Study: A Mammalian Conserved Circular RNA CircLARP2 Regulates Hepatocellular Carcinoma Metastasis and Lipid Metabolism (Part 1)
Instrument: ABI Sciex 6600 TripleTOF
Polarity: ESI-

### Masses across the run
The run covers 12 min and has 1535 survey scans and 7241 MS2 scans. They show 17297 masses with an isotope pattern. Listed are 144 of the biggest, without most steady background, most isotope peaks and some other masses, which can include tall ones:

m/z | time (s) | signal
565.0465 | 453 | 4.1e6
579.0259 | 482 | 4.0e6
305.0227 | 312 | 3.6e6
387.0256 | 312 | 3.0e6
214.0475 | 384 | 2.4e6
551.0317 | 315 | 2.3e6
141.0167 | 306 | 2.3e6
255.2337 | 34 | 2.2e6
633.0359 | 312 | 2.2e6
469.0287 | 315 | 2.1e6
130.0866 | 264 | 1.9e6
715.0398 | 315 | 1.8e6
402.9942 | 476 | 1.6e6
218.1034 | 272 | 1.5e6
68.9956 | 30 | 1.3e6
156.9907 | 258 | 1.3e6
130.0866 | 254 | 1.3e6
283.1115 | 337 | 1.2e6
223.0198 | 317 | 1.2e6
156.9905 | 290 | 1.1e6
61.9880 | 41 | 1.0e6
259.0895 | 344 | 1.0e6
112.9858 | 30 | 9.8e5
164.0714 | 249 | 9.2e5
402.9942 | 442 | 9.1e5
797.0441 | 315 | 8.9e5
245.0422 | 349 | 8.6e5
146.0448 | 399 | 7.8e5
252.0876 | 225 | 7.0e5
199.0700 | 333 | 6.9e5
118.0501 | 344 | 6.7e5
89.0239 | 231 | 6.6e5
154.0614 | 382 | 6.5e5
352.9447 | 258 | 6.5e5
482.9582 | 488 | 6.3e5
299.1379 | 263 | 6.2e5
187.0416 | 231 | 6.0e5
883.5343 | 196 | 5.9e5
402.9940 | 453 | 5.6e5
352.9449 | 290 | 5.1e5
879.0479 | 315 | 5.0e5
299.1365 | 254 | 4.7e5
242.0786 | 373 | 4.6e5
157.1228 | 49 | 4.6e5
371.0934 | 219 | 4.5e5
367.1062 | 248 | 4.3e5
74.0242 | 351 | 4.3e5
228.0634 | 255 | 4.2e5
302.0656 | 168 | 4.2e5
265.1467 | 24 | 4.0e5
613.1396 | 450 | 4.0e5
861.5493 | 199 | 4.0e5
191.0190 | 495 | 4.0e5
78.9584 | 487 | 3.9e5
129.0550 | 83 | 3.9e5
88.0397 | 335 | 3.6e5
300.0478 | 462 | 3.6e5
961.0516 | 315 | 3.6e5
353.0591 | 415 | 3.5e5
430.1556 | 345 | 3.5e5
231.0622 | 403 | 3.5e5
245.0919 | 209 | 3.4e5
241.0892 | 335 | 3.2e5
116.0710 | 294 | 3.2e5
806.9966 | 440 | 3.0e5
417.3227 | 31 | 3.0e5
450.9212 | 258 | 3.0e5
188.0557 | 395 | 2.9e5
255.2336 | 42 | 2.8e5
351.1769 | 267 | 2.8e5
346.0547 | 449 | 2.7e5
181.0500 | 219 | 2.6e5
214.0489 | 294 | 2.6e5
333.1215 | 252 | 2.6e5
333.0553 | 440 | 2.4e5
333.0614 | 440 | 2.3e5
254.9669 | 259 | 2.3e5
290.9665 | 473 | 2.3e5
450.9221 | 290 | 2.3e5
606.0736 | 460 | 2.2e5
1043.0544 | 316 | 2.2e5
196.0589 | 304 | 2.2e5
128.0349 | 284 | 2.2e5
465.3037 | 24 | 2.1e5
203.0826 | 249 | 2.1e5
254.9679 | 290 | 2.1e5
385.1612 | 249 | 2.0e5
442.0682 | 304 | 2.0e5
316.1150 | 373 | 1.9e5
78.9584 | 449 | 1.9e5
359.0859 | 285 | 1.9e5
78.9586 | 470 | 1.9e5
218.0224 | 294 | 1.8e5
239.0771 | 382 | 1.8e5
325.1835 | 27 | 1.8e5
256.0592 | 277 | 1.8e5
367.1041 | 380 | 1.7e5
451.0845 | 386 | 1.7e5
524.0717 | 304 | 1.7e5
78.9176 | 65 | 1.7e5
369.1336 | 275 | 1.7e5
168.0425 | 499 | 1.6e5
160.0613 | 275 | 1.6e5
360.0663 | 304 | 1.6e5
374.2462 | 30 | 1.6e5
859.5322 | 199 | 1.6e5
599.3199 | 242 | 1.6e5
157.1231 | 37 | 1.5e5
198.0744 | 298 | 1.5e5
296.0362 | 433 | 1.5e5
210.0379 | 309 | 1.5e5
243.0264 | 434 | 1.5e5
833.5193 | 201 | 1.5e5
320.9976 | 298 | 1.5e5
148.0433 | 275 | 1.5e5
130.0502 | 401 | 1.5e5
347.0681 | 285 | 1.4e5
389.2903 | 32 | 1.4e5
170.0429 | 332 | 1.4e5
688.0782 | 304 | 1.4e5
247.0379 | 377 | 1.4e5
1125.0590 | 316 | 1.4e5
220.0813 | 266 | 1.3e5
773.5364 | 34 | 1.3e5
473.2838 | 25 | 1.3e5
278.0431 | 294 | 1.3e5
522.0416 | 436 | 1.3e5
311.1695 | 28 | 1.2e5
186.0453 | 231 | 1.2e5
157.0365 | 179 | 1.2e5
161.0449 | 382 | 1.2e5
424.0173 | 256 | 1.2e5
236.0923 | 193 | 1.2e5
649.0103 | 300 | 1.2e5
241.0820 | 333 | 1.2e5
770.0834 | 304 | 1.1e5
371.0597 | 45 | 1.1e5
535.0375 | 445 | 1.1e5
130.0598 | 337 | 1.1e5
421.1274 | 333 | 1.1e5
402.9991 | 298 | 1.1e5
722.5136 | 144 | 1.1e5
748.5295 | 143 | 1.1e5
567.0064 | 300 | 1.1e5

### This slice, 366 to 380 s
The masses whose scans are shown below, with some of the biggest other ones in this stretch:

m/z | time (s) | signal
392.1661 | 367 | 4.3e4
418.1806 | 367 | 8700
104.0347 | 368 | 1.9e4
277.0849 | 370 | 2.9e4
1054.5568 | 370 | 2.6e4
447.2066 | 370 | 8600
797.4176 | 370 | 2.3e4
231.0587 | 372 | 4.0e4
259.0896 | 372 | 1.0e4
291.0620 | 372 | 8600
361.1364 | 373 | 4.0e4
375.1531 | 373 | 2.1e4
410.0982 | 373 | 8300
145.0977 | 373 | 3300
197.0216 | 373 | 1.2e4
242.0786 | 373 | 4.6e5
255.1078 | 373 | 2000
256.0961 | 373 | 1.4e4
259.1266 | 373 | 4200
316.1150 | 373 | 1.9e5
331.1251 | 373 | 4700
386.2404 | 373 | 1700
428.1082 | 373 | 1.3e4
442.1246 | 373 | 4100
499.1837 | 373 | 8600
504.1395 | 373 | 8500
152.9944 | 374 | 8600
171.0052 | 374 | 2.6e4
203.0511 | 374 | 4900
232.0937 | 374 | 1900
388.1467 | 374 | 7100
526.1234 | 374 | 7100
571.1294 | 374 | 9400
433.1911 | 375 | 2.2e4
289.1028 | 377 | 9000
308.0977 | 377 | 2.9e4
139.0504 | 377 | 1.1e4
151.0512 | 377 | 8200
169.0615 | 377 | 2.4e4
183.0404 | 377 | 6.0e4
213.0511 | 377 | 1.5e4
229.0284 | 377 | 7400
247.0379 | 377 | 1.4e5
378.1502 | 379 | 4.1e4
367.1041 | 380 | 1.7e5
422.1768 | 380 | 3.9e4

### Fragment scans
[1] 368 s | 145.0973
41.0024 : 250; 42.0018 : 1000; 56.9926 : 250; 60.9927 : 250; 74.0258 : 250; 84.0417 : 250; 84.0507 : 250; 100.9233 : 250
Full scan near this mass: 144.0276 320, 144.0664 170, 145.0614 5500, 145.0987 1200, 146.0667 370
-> Small ions: 41.0024 C2HO-. The spectrum may be mixed.

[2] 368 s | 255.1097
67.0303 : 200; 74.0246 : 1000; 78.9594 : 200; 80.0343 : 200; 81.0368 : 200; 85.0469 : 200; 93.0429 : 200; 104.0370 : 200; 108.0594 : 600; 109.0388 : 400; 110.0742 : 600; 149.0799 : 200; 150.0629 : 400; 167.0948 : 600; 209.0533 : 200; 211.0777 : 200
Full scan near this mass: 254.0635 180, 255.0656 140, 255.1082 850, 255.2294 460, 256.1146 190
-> Ion formula probably C10H15N4O4-. Class: Carboxylic acids and derivatives. The spectrum may be mixed.
Fragment ions:
  67.0303: C3H3N2- loss of C7H12N2O4
  74.0246: C2H4NO2- loss of C8H11N3O2
  80.0343: CH6NO3- loss of C9H9N3O
Ranked candidates for C10H16N4O4 [M-H]-:
  Histidylthreonine, CC(O)C(NC(=O)C(N)Cc1c[nH]cn1)C(=O)O, p=0.24
  Thr-His, CC(O)C(N)C(=O)NC(Cc1cnc[nH]1)C(=O)O, p=0.17
  something else, p=0.59

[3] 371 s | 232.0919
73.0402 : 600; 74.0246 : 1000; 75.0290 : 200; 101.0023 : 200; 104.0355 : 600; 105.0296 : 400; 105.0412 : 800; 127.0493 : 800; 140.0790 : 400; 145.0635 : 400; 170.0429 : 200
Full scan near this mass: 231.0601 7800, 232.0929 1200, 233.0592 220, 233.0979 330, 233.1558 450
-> Small ions: 104.0355 C3H6NO3-, 74.0246 C2H4NO2-, 73.0402 C2H5N2O-. Often a marker: 74.0246 (glycinate); isomers are possible.

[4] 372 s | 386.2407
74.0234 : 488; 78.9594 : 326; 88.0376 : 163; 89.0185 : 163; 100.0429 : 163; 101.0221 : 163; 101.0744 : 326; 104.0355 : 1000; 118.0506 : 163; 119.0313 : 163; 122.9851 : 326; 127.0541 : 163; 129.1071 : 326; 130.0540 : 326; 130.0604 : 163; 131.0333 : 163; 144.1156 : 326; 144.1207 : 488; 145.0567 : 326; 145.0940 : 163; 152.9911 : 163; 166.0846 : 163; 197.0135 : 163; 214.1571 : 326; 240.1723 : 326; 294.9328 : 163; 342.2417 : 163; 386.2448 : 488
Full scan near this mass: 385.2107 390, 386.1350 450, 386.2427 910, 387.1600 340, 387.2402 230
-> Ion formula probably C17H32N5O5-.

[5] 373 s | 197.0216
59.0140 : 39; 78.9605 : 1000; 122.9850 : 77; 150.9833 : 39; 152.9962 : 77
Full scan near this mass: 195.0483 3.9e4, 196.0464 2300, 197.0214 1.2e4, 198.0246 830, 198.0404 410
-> Ion formula probably C6H10ClO5-. Another ion of the same compound would help confirm this.

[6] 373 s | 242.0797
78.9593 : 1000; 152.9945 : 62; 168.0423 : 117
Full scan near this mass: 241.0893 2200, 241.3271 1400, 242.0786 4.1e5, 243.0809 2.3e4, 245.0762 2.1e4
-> Composition C7H17NO6P-; not identified further.
Fragment ions:
  78.9593: O3P- loss of C7H17NO3
  152.9945: C3H6O5P- loss of C4H11NO
  168.0423: C4H11NO4P- loss of C3H6O2

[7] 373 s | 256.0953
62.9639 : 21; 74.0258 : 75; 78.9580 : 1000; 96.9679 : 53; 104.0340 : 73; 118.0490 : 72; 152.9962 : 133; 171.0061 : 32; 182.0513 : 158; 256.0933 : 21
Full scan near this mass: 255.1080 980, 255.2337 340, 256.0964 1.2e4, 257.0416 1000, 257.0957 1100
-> Likely formula C8H20NO6P ([M-H]-, ion C8H19NO6P-).
Fragment ions:
  74.0258: C2H4NO2- loss of C6H15O4P
  78.9580: O3P- loss of C8H19NO3
  104.0340: C3H6NO3- loss of C5H13O3P
  152.9962: C3H6O5P- loss of C5H13NO
  256.0933: precursor
Ranked candidates for C8H20NO6P [M-H]-:
  CCCCNCC(O)C(O)COP(=O)(O)O (in silico), p=0.12
  Glycero-3-phosphocholine, C[N+](C)(C)CCOP(=O)([O-])OCC(O)CO, p=0.03
  something else, p=0.85

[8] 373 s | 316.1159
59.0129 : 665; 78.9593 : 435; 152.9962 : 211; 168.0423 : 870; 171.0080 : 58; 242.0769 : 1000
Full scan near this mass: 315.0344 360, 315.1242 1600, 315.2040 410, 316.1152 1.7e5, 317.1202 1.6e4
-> Elutes with scan 7, and together they fit one molecule, C8H20NO6P, as [M-H]- there and [M+CH3COO]- here. The ion is then C10H23NO8P-.
Fragment ions:
  59.0129: C2H3O2-
  78.9593: O3P-
  152.9962: C3H6O5P- loss of C7H17NO3
  168.0423: C4H11NO4P- loss of C6H12O4

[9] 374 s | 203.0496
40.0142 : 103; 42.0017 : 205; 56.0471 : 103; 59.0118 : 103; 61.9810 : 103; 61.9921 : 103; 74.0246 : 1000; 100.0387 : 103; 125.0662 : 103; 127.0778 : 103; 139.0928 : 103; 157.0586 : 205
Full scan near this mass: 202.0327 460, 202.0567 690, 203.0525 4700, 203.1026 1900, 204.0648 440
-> Composition C7H11N2O3S-; not identified further. A better scan would help confirm this.

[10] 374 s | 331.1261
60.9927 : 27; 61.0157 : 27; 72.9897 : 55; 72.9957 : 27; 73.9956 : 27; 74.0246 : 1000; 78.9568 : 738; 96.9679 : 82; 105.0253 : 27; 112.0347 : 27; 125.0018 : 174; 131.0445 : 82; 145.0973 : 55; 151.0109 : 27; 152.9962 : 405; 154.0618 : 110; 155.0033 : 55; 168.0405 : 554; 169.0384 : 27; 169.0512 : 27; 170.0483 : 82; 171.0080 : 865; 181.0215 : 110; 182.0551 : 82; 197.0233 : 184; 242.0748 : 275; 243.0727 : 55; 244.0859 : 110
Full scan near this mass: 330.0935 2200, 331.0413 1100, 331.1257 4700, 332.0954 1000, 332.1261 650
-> Small ions: 145.0973 C6H13N2O2-, 74.0246 C2H4NO2-. Often a marker: 74.0246 (glycinate); isomers are possible.

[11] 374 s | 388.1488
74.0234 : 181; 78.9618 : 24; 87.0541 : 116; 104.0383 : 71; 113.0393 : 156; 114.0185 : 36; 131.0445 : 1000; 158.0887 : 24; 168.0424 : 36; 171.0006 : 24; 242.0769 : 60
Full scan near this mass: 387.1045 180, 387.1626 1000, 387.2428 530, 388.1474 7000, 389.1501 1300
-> Small ions: 113.0393 C9H5-, 74.0234 C2H4NO2-. Often a marker: 74.0234 (glycinate); isomers are possible.

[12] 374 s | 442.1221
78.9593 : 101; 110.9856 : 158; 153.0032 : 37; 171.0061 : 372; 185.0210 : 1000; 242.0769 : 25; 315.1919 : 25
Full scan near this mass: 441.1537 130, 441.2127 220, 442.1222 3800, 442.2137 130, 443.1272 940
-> Tentative formulas, best first: C14H25N3O11P-, score 0.31.

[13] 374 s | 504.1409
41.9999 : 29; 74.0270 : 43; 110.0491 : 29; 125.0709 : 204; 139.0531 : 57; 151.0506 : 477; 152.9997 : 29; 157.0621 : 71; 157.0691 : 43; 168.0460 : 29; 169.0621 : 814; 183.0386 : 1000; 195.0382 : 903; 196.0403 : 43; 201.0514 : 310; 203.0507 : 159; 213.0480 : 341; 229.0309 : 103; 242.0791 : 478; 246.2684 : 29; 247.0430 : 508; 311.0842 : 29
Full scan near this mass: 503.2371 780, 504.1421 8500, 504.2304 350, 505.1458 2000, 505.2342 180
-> Unknown.

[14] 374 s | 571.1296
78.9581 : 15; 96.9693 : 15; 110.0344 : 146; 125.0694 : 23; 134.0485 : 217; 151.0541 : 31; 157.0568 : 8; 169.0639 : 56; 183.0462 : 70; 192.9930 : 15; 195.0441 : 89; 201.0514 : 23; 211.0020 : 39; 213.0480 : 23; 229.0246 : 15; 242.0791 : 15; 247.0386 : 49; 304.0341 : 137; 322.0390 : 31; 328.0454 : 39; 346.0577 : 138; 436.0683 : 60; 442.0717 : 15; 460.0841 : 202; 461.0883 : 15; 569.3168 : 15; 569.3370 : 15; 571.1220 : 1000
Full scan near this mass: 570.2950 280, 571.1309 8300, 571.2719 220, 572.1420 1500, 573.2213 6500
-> Unassigned.

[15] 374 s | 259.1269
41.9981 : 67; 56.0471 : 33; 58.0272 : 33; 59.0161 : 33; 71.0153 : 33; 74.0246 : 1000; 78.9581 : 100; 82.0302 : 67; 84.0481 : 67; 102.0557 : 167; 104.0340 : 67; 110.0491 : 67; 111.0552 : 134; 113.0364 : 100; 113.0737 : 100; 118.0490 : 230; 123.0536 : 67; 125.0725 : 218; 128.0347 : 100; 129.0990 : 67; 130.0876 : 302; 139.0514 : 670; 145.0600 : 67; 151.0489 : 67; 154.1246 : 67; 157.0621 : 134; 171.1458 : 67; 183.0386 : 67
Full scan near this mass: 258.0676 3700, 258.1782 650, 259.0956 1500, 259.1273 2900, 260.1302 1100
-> Small ions: 104.0340 C3H6NO3-, 102.0557 C4H8NO2-, 74.0246 C2H4NO2-. Often a marker: 74.0246 (glycinate); isomers are possible.

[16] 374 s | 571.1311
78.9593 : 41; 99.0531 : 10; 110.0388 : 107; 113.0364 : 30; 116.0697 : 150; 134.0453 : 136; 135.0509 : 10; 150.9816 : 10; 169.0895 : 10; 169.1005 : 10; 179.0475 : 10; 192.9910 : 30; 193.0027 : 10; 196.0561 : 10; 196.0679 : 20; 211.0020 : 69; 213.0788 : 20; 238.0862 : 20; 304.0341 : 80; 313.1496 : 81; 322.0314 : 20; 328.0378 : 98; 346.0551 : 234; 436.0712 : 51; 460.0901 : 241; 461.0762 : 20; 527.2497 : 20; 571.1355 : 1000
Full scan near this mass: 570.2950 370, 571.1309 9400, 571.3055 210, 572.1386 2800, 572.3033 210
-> No annotation.

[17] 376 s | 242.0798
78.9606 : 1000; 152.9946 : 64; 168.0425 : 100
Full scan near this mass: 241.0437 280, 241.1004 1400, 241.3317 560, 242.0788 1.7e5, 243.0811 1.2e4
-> Composition C7H17NO6P-; not identified further. A better scan would help confirm this. Much of the strong signal is not assigned to this ion.

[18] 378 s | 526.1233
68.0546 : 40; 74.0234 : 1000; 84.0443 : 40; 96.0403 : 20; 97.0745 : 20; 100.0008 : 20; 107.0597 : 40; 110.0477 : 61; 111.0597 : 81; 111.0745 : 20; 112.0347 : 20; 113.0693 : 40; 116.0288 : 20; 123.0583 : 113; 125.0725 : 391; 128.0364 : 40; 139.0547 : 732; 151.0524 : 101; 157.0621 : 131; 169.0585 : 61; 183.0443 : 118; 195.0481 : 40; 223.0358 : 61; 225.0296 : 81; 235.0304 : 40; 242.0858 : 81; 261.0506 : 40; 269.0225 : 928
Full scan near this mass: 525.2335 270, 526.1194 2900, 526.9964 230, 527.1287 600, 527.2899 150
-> Small ions: 125.0725 C6H9N2O-, 74.0234 C2H4NO2-. Often a marker: 74.0234 (glycinate); isomers are possible.

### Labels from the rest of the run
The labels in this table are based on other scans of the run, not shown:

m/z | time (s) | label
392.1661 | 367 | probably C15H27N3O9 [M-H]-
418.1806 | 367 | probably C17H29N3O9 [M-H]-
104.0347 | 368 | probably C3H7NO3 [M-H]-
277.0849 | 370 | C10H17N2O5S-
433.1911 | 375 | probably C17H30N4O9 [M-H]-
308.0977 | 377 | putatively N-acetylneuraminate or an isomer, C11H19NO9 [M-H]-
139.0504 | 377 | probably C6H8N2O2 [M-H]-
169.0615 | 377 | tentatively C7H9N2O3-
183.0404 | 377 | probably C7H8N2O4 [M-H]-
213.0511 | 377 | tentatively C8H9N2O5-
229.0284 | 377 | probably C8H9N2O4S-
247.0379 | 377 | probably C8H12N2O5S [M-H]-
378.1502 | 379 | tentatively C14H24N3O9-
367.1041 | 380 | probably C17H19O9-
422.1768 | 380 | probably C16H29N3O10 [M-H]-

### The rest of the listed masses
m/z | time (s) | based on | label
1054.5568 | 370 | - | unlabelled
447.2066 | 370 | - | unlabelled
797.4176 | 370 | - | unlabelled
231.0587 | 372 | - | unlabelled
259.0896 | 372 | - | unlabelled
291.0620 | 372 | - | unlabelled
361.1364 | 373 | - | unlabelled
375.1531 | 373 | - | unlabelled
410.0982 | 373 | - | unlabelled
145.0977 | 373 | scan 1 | unlabelled
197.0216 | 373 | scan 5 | tentatively C6H10ClO5-
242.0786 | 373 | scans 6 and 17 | C7H17NO6P-
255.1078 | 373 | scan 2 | tentatively C10H15N4O4- (the spectrum may be mixed)
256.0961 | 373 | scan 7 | probably C8H20NO6P [M-H]-
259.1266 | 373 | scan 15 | unlabelled
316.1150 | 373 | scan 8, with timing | probably [M+CH3COO]- of the molecule that gives 256.0961 (C8H20NO6P)
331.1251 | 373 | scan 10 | unlabelled
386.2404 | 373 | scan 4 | tentatively C17H32N5O5-
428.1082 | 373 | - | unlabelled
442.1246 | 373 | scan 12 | unlabelled
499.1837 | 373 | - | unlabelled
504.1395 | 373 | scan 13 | unlabelled
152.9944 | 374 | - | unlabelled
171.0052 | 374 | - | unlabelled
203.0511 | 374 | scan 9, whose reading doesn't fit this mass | unlabelled
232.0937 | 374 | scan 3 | unlabelled
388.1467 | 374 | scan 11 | unlabelled
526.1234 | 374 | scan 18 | unlabelled
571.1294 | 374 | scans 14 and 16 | unlabelled
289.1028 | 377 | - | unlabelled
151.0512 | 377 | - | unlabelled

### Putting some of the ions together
- At 373 s, 2 masses probably come from one molecule, C8H20NO6P: 256.0961 [M-H]- and 316.1150 [M+CH3COO]-.